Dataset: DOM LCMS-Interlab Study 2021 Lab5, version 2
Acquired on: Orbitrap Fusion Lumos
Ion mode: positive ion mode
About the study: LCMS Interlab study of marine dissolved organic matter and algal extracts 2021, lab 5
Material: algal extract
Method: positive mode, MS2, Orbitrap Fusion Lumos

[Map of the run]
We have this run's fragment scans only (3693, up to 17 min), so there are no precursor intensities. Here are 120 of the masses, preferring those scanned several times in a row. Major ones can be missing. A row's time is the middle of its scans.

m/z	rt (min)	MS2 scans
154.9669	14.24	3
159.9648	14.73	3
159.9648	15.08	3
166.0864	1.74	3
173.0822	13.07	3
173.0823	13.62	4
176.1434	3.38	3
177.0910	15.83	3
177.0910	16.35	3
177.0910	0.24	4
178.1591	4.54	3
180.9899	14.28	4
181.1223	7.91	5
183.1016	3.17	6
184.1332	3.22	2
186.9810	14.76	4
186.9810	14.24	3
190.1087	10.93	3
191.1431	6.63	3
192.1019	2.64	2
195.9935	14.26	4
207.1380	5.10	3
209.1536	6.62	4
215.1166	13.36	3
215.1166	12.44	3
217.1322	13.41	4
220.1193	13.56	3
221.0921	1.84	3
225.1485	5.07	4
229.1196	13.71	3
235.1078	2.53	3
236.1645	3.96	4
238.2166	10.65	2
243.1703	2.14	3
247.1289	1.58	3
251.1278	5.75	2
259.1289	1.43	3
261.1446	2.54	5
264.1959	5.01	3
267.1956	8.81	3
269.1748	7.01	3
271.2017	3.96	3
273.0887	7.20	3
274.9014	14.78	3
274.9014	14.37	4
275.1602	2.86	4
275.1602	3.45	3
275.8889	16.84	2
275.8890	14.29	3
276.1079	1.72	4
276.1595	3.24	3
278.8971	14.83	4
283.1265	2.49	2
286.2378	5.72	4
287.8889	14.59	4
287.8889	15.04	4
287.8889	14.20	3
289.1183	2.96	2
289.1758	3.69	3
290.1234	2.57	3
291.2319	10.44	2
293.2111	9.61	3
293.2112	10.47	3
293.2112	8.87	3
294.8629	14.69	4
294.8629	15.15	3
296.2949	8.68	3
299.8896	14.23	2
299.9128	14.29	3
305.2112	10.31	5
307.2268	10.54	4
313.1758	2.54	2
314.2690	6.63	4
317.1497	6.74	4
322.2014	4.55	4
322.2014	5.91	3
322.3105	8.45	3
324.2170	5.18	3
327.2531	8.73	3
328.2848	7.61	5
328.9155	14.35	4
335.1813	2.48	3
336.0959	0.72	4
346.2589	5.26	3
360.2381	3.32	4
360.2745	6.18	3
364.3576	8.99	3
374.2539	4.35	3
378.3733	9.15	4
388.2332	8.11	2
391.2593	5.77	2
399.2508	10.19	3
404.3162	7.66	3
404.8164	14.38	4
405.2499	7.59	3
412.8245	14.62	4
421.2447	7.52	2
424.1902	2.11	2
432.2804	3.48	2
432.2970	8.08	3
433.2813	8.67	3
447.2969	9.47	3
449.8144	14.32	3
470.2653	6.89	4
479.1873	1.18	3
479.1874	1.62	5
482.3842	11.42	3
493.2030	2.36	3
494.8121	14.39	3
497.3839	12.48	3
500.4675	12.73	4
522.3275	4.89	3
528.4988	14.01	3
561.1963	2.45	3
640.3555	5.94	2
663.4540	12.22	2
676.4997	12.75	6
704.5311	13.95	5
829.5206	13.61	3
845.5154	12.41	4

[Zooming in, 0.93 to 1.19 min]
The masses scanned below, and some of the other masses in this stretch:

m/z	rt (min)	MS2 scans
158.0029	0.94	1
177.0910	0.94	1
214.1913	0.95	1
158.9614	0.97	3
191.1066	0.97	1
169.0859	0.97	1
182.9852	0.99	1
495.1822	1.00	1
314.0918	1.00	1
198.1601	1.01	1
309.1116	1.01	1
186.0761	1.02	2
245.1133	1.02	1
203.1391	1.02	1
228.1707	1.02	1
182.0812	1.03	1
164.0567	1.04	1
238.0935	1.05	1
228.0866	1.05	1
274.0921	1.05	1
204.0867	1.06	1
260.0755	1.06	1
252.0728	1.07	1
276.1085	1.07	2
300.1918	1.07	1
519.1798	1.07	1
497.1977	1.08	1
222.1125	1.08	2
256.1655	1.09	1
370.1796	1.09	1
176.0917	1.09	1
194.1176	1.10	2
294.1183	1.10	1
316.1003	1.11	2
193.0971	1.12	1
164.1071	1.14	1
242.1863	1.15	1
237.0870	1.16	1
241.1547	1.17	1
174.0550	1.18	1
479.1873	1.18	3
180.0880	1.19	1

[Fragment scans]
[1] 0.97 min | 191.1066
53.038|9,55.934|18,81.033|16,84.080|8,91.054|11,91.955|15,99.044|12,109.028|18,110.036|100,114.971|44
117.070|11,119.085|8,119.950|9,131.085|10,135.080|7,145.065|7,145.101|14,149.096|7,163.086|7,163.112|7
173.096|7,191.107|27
The ion is C12H15O2+. (p = 0.98).
Structure candidates for C12H14O2 [M+H]+, most likely first: Ligustilide, CCCC=C1OC(=O)C2=C1CCC=C2, p=46%; something else, p=54%
Peaks: 191.107 C12H15O2+ precursor; 173.096 C12H13O+ loss of H2O; 163.112 C11H15O+ loss of CO; 149.096 C10H13O+ loss of C2H2O; 145.101 C11H13+ loss of CH2O2; 145.065 C10H9O+ loss of C2H6O; 135.080 C9H11O+ loss of C3H4O; 131.085 C10H11+ loss of C2H4O2; 119.085 C9H11+ loss of C3H4O2; 117.070 C9H9+ loss of C3H6O2; 110.036 C6H6O2+•; 109.028 C6H5O2+ loss of C6H10; 99.044 C5H7O2+ loss of C7H8; 91.054 C7H7+; 81.033 C5H5O+; 53.038 C4H5+

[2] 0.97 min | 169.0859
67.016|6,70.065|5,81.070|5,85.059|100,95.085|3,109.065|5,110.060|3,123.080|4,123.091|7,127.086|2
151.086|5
Ion formula probably C9H13O3+. Some main peaks are unassigned, so the spectrum may be mixed.

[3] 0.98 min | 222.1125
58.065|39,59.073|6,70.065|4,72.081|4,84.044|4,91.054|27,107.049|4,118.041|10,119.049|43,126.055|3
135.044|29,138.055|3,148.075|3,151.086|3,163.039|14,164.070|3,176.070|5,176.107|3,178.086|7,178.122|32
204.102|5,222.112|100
The ion is C12H16NO3+. (p = 1.00).
Peaks: 222.112 C12H16NO3+ precursor; 204.102 C12H14NO2+ loss of H2O; 178.122 C11H16NO+ loss of CO2; 178.086 C10H12NO2+ loss of C2H4O; 176.107 C11H14NO+ loss of CH2O2; 176.070 C10H10NO2+ loss of C2H6O; 164.070 C9H10NO2+ loss of C3H6O; 163.039 C9H7O3+ loss of C3H9N; 148.075 C9H10NO+ loss of C3H6O2; 138.055 C7H8NO2+ loss of C5H8O; 135.044 C8H7O2+ loss of C4H9NO; 126.055 C6H8NO2+ loss of C6H8O; 119.049 C8H7O+; 118.041 C8H6O+•; 107.049 C7H7O+; 91.054 C7H7+; 84.044 C4H6NO+; 72.081 C4H10N+; 70.065 C4H8N+; 58.065 C3H8N+

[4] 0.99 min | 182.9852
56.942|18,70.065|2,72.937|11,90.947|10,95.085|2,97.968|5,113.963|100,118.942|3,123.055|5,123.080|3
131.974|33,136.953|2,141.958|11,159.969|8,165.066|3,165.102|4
Reads as inorganic or metal-containing ion. (p = 0.80)

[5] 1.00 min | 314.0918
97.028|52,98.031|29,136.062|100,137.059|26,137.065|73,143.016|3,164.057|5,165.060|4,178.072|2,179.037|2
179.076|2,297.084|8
[M+H]+ of C11H15N5O4S; probably 5'-Deoxy-5'-(methylsulfinyl)adenosine, C[S+]([O-])CC1OC(n2cnc3c(N)ncnc32)C(O)C1O or a near isomer. (p = 0.71).
Structure candidates for C11H15N5O4S [M+H]+, most likely first: 5'-Deoxy-5'-(methylsulfinyl)adenosine, C[S+]([O-])CC1OC(n2cnc3c(N)ncnc32)C(O)C1O, p=36%; something else, p=64%
Peaks: 164.057 C6H6N5O+; 137.059 C8H9O2+; 136.062 C5H6N5+; 97.028 C5H5O2+

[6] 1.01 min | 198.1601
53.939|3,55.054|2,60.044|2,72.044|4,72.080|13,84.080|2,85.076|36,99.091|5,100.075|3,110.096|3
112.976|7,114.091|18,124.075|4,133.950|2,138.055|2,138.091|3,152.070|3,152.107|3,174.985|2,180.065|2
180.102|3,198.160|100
C10H20N3O+; most likely C10H19N3O as [M+H]+. No structure assigned. (p = 0.77).
Peaks: 198.160 C10H20N3O+ precursor; 152.107 C9H14NO+ loss of CH6N2; 138.091 C8H12NO+ loss of C2H8N2; 124.075 C7H10NO+ loss of C3H10N2; 114.091 C6H12NO+ loss of C4H8N2; 110.096 C7H12N+ loss of C3H8N2O; 100.075 C5H10NO+ loss of C5H10N2; 99.091 C5H11N2+ loss of C5H9NO; 85.076 C4H9N2+; 84.080 C5H10N+; 72.080 C4H10N+; 72.044 C3H6NO+; 60.044 C2H6NO+; 55.054 C4H7+

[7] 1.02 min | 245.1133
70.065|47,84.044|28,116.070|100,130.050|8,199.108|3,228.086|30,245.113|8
Tentatively gamma-Glutamylproline, NC(CCC(=O)N1CCCC1C(=O)O)C(=O)O (C10H16N2O5, [M+H]+). (p = 0.62). Likely class: Carboxylic acids and derivatives.
Structure candidates for C10H16N2O5 [M+H]+, most likely first: gamma-Glutamylproline, NC(CCC(=O)N1CCCC1C(=O)O)C(=O)O, p=62%; Glu-Pro, NC(CCC(=O)O)C(=O)N1CCCC1C(=O)O, p=4%; something else, p=34%
Peaks: 245.113 C10H17N2O5+ precursor; 228.086 C10H14NO5+ loss of NH3; 130.050 C5H8NO3+; 116.070 C5H10NO2+; 84.044 C4H6NO+; 70.065 C4H8N+

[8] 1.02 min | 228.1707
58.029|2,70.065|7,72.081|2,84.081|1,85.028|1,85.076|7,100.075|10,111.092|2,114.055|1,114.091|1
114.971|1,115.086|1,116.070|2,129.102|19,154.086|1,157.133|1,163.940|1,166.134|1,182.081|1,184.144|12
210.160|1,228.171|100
Ion formula probably C11H22N3O2+. This spectrum alone may not be enough to confirm it. (p = 0.73).
Peaks: 228.171 C11H22N3O2+ precursor; 184.144 C9H18N3O+ loss of C2H4O; 157.133 C8H17N2O+ loss of C3H5NO; 154.086 C8H12NO2+ loss of C3H10N2; 129.102 C6H13N2O+ loss of C5H9NO; 116.070 C5H10NO2+; 115.086 C5H11N2O+; 114.091 C6H12NO+; 114.055 C5H8NO2+; 111.092 C6H11N2+; 100.075 C5H10NO+; 85.076 C4H9N2+; 85.028 C4H5O2+; 72.081 C4H10N+; 70.065 C4H8N+; 58.029 C2H4NO+

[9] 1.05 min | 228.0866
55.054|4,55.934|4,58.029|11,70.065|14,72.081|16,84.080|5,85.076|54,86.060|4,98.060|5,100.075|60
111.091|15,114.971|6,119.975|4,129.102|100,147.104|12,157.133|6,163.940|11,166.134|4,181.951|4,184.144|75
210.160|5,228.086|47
Appears at about the same time as scan 7, and the two masses fit one molecule, C10H16N2O5, as [M+H]+ there and [M+H-NH3]+ here. The ion is then C10H14NO5+.

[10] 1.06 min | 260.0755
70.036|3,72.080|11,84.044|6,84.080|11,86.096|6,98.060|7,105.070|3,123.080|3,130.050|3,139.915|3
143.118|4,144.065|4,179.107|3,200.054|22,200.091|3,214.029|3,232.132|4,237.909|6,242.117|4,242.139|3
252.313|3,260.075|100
C9H11N5NaO3+; most likely C9H11N5O3 as [M+Na]+. No structure assigned. (p = 0.90). Likely class: Pteridines and derivatives. Another ion of the same compound would help confirm this.
Peaks: 260.075 C9H11N5NaO3+ precursor; 200.054 C7H7N5NaO+ loss of C2H4O2; 144.065 C6H10NO3+; 130.050 C5H8NO3+; 98.060 C5H8NO+; 84.080 C5H10N+; 84.044 C4H6NO+

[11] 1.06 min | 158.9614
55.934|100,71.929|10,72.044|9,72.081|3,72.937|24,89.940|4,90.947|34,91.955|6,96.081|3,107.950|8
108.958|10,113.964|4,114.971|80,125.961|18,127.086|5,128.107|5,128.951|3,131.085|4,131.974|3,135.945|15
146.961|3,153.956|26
Reads as salt cluster ion. (p = 0.80)

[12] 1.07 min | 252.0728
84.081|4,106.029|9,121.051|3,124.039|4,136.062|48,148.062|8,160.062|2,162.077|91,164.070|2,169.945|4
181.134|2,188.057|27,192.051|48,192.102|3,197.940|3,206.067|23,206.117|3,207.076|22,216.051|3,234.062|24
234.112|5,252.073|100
Tentatively 2-(9H-purin-6-ylamino)butanedioic acid, O=C(O)CC(Nc1ncnc2[nH]cnc12)C(=O)O (C9H9N5O4, [M+H]+). (p = 0.69). Likely class: Carboxylic acids and derivatives.
Structure candidates for C9H9N5O4 [M+H]+, most likely first: 2-(9H-purin-6-ylamino)butanedioic acid, O=C(O)CC(Nc1ncnc2[nH]cnc12)C(=O)O, p=69%; something else, p=31%
Peaks: 252.073 C9H10N5O4+ precursor; 234.062 C9H8N5O3+ loss of H2O; 206.067 C8H8N5O2+ loss of CH2O2; 192.051 C7H6N5O2+ loss of C2H4O2; 188.057 C8H6N5O+ loss of CH2O2 + H2O; 162.077 C7H8N5+ loss of C2H2O4; 148.062 C6H6N5+; 136.062 C5H6N5+; 124.039 C6H6NO2+; 106.029 C6H4NO+

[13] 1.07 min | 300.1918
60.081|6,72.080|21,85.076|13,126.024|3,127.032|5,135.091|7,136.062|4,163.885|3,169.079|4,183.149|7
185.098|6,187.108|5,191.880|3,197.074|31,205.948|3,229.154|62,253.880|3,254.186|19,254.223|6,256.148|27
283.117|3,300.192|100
The ion is C14H26N3O4+. A better scan would help confirm this. (p = 0.92).
Peaks: 300.192 C14H26N3O4+ precursor; 254.186 C13H24N3O2+ loss of CH2O2; 229.154 C11H21N2O3+ loss of C3H5NO; 187.108 C8H15N2O3+; 183.149 C10H19N2O+; 135.091 C8H11N2+; 85.076 C4H9N2+; 72.080 C4H10N+; 60.081 C3H10N+

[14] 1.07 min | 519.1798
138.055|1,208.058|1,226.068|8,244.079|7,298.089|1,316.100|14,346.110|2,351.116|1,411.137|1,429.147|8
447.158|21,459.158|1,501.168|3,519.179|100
Likely (NAG)(NAM)-None, CC(=O)NC1C(OC2C(CO)OC(O)C(NC(C)=O)C2OC(C)C(=O)O)OC(CO)C(O)C1O (C19H32N2O13, [M+Na]+). (p = 0.75).
Structure candidates for C19H32N2O13 [M+Na]+, most likely first: (NAG)(NAM)-None, CC(=O)NC1C(OC2C(CO)OC(O)C(NC(C)=O)C2OC(C)C(=O)O)OC(CO)C(O)C1O, p=75%; CC(=O)NC(C=O)C(OC(C)C(=O)O)C(OC1OC(CO)C(O)C(O)C1NC(C)=O)C(O)CO, p=10%; beta-MurNAc-(1->4)-GlcpNAc, CC(=O)NC1C(O)OC(CO)C(OC2OC(CO)C(O)C(OC(C)C(=O)O)C2NC(C)=O)C1O, p=3%; something else, p=12%
Peaks: 519.179 C19H32N2NaO13+ precursor; 501.168 C19H30N2NaO12+ loss of H2O; 447.158 C16H28N2NaO11+ loss of C3H4O2; 429.147 C16H26N2NaO10+ loss of C3H6O3; 411.137 C16H24N2NaO9+; 346.110 C12H21NNaO9+; 316.100 C11H19NNaO8+; 298.089 C11H17NNaO7+; 244.079 C8H15NNaO6+; 226.068 C8H13NNaO5+; 208.058 C8H11NNaO4+

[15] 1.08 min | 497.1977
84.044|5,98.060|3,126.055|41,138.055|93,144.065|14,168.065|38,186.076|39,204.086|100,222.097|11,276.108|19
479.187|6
Comes out with scan 14, and the two masses fit one molecule, C19H32N2O13, as [M+Na]+ there and [M+H]+ here. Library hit: (NAG)(NAM)-None; C19H32N2O13; [M+H]+; CC(=O)NC1C(OC2C(CO)OC(O)C(NC(C)=O)C2OC(C)C(=O)O)OC(CO)C(O)C1O.
Peaks: 276.108 C11H18NO7+ from *C1C(CO)OC(O)C(NC(C)=O)C1OC(C)C(=O)O; 204.086 C8H14NO5+ HexNAc oxonium; 186.076 C8H12NO4+; 168.065 C8H10NO3+; 144.065 C6H10NO3+; 138.055 C7H8NO2+; 126.055 C6H8NO2+; 98.060 C5H8NO+; 84.044 C4H6NO+

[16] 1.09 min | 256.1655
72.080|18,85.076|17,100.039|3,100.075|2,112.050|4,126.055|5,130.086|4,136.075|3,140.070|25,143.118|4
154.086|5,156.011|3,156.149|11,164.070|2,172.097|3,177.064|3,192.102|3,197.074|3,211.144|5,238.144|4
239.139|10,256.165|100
Ion formula probably C12H22N3O3+. (p = 0.79).
Peaks: 256.165 C12H22N3O3+ precursor; 239.139 C12H19N2O3+ loss of NH3; 211.144 C11H19N2O2+ loss of CH3NO; 192.102 C11H14NO2+; 172.097 C8H14NO3+ loss of C4H8N2; 164.070 C9H10NO2+; 156.149 C8H18N3+; 154.086 C8H12NO2+; 143.118 C7H15N2O+; 140.070 C7H10NO2+; 136.075 C8H10NO+; 130.086 C6H12NO2+; 126.055 C6H8NO2+; 112.050 C4H6N3O+; 100.075 C5H10NO+; 100.039 C4H6NO2+; 85.076 C4H9N2+; 72.080 C4H10N+

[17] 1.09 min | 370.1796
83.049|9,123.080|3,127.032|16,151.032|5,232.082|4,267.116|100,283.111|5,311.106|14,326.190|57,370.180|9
Neutral losses: CO2 to 326.190, C3H9N to 311.106. Candidate ion formulas, none certain: C17H28N3O4S+, score 0.77; C25H24NO2+, score 0.23. If right, neutral C17H27N3O4S, [M+H]+. If C17H28N3O4S+: assigned ions: 326.190 C16H28N3O2S+, 311.106 C14H19N2O4S+, 283.111 C13H19N2O3S+, 267.116 C13H19N2O2S+, 151.032 C7H7N2S+, 127.032 C5H7N2S+, 83.049 C5H7O+. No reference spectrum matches.

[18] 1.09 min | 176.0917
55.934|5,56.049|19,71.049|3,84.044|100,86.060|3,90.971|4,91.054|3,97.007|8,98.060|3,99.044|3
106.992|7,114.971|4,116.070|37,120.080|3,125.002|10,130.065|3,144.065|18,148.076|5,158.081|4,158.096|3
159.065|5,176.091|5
Tentatively dimethyl 2-aminopentanedioate, COC(=O)CCC(N)C(=O)OC (C7H13NO4, [M+H]+). (p = 0.65).
Structure candidates for C7H13NO4 [M+H]+, most likely first: dimethyl 2-aminopentanedioate, COC(=O)CCC(N)C(=O)OC, p=65%; something else, p=35%
Peaks: 176.091 C7H14NO4+ precursor; 159.065 C7H11O4+ loss of NH3; 144.065 C6H10NO3+ loss of CH4O; 116.070 C5H10NO2+ loss of C2H4O2; 84.044 C4H6NO+ loss of C3H8O3; 56.049 C3H6N+

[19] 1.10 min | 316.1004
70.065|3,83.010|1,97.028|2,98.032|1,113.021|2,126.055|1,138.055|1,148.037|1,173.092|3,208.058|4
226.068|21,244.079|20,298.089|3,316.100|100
Level 2: N-Acetylmuramic Acid | C11H19NO8 | [M+Na]+ | CC(O)=NC1C(O)OC(CO)C(O)C1OC(C)C(=O)O.
Peaks: 316.100 C11H19NNaO8+ precursor; 298.089 C11H17NNaO7+ loss of H2O; 244.079 C8H15NNaO6+ loss of C3H4O2; 226.068 C8H13NNaO5+ loss of C3H6O3; 208.058 C8H11NNaO4+; 148.037 C6H7NNaO2+; 138.055 C7H8NO2+; 126.055 C6H8NO2+; 113.021 C3H6NaO3+; 83.010 C2H4NaO2+

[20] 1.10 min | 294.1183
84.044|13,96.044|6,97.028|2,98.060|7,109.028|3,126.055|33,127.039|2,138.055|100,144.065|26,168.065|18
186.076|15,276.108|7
Comes out with scan 19, and together they fit one molecule, C11H19NO8, as [M+Na]+ there and [M+H]+ here. N-Acetylmuramic Acid, C11H19NO8, [M+H]+, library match (level 2). SMILES CC(O)=NC1C(O)OC(CO)C(O)C1OC(C)C(=O)O.
Peaks: 276.108 C11H18NO7+ loss of H2O; 186.076 C8H12NO4+; 168.065 C8H10NO3+; 144.065 C6H10NO3+; 138.055 C7H8NO2+; 127.039 C6H7O3+; 126.055 C6H8NO2+; 109.028 C6H5O2+; 98.060 C5H8NO+; 97.028 C5H5O2+; 96.044 C5H6NO+; 84.044 C4H6NO+

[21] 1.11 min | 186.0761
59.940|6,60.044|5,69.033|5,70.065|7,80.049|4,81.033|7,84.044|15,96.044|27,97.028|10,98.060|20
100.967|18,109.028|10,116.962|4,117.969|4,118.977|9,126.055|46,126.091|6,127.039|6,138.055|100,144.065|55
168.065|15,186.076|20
The ion is C8H12NO4+. (p = 1.00).
Peaks: 186.076 C8H12NO4+ precursor; 168.065 C8H10NO3+ loss of H2O; 144.065 C6H10NO3+ loss of C2H2O; 138.055 C7H8NO2+ loss of CH4O2; 127.039 C6H7O3+ loss of C2H5NO; 126.055 C6H8NO2+ loss of C2H4O2; 109.028 C6H5O2+ loss of C2H7NO2; 98.060 C5H8NO+ loss of C3H4O3; 97.028 C5H5O2+ loss of C3H7NO2; 96.044 C5H6NO+ loss of C3H6O3; 84.044 C4H6NO+; 81.033 C5H5O+; 80.049 C5H6N+; 70.065 C4H8N+; 69.033 C4H5O+; 60.044 C2H6NO+

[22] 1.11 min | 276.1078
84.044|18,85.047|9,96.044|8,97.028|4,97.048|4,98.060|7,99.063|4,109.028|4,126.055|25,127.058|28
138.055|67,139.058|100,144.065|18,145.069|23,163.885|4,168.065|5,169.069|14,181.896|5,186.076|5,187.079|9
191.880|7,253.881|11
The ion is C11H18NO7+. Some main peaks are unassigned, so the spectrum may be mixed.

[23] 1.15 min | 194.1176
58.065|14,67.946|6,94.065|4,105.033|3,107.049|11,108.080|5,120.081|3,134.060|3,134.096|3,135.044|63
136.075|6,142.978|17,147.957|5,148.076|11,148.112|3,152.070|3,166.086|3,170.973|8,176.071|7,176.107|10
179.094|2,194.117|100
The ion is C11H16NO2+. (p = 0.99).
Peaks: 194.117 C11H16NO2+ precursor; 176.107 C11H14NO+ loss of H2O; 166.086 C9H12NO2+ loss of C2H4; 152.070 C8H10NO2+ loss of C3H6; 148.112 C10H14N+ loss of CH2O2; 148.076 C9H10NO+ loss of C2H6O; 136.075 C8H10NO+ loss of C3H6O; 135.044 C8H7O2+ loss of C3H9N; 134.096 C9H12N+ loss of C2H4O2; 120.081 C8H10N+ loss of C3H6O2; 108.080 C7H10N+ loss of C4H6O2; 107.049 C7H7O+ loss of C4H9NO; 105.033 C7H5O+ loss of C4H11NO; 94.065 C6H8N+; 58.065 C3H8N+

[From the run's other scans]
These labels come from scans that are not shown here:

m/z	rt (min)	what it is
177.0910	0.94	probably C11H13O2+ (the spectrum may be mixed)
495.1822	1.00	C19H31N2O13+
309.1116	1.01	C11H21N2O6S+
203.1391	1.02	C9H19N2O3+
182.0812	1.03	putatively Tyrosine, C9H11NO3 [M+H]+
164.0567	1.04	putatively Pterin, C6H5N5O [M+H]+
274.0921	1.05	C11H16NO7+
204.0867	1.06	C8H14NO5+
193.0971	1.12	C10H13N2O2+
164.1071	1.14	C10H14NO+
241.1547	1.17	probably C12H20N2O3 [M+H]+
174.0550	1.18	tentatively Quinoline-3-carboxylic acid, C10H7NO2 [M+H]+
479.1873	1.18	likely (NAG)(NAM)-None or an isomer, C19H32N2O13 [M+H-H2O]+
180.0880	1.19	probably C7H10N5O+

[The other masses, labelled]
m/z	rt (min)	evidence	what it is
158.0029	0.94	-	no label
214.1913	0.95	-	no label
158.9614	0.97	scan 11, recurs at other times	probably a salt cluster ion (perhaps background, or a peak's tail)
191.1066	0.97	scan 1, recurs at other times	C12H15O2+ (perhaps background, or a peak's tail)
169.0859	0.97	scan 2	tentatively C9H13O3+ (the spectrum may be mixed)
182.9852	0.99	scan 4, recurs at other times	probably an inorganic or metal-containing ion (perhaps background, or a peak's tail)
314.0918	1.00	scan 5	likely 5'-Deoxy-5'-(methylsulfinyl)adenosine or an isomer, C11H15N5O4S [M+H]+
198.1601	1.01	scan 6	probably C10H19N3O [M+H]+
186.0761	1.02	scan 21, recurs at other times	C8H12NO4+ (perhaps background, or a peak's tail)
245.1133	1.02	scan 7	tentatively gamma-Glutamylproline, C10H16N2O5 [M+H]+
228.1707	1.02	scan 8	tentatively C11H22N3O2+
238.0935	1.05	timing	probably [M+H]+ of the molecule that gives 260.0755 (C9H11N5O3)
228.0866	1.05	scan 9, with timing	probably [M+H-NH3]+ of the molecule that gives 245.1133 (tentatively gamma-Glutamylproline)
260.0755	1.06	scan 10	probably C9H11N5O3 [M+Na]+
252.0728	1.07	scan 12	tentatively 2-(9H-purin-6-ylamino)butanedioic acid, C9H9N5O4 [M+H]+
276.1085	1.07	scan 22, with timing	probably [M+H-H2O]+ of the molecule that gives 294.1183 (putatively N-Acetylmuramic Acid)
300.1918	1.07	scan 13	probably C14H26N3O4+
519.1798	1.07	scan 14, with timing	probably [M+Na]+ of the molecule that gives 497.1977 (putatively (NAG)(NAM)-None)
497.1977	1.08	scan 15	putatively (NAG)(NAM)-None, C19H32N2O13 [M+H]+
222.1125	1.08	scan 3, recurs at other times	C12H16NO3+ (perhaps background, or a peak's tail)
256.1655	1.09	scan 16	tentatively C12H22N3O3+
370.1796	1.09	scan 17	no label
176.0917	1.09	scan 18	tentatively dimethyl 2-aminopentanedioate, C7H13NO4 [M+H]+
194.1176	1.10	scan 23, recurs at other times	C11H16NO2+ (perhaps background, or a peak's tail)
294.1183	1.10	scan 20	putatively N-Acetylmuramic Acid, C11H19NO8 [M+H]+
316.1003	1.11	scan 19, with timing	probably [M+Na]+ of the molecule that gives 294.1183 (putatively N-Acetylmuramic Acid)
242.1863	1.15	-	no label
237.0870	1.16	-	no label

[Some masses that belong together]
- At 1.02 min, 2 masses probably come from one molecule, tentatively gamma-Glutamylproline (C10H16N2O5): 245.1133 [M+H]+ and 228.0866 [M+H-NH3]+.
- At 1.06 min, 2 masses probably come from one molecule, C9H11N5O3: 260.0755 [M+Na]+ and 238.0935 [M+H]+.
- At 1.08 min, 2 masses probably come from one molecule, putatively (NAG)(NAM)-None (C19H32N2O13): 497.1977 [M+H]+ and 519.1798 [M+Na]+.
- At 1.10 min, 3 masses probably come from one molecule, putatively N-Acetylmuramic Acid (C11H19NO8): 294.1183 [M+H]+, 316.1003 [M+Na]+ and 276.1085 [M+H-H2O]+.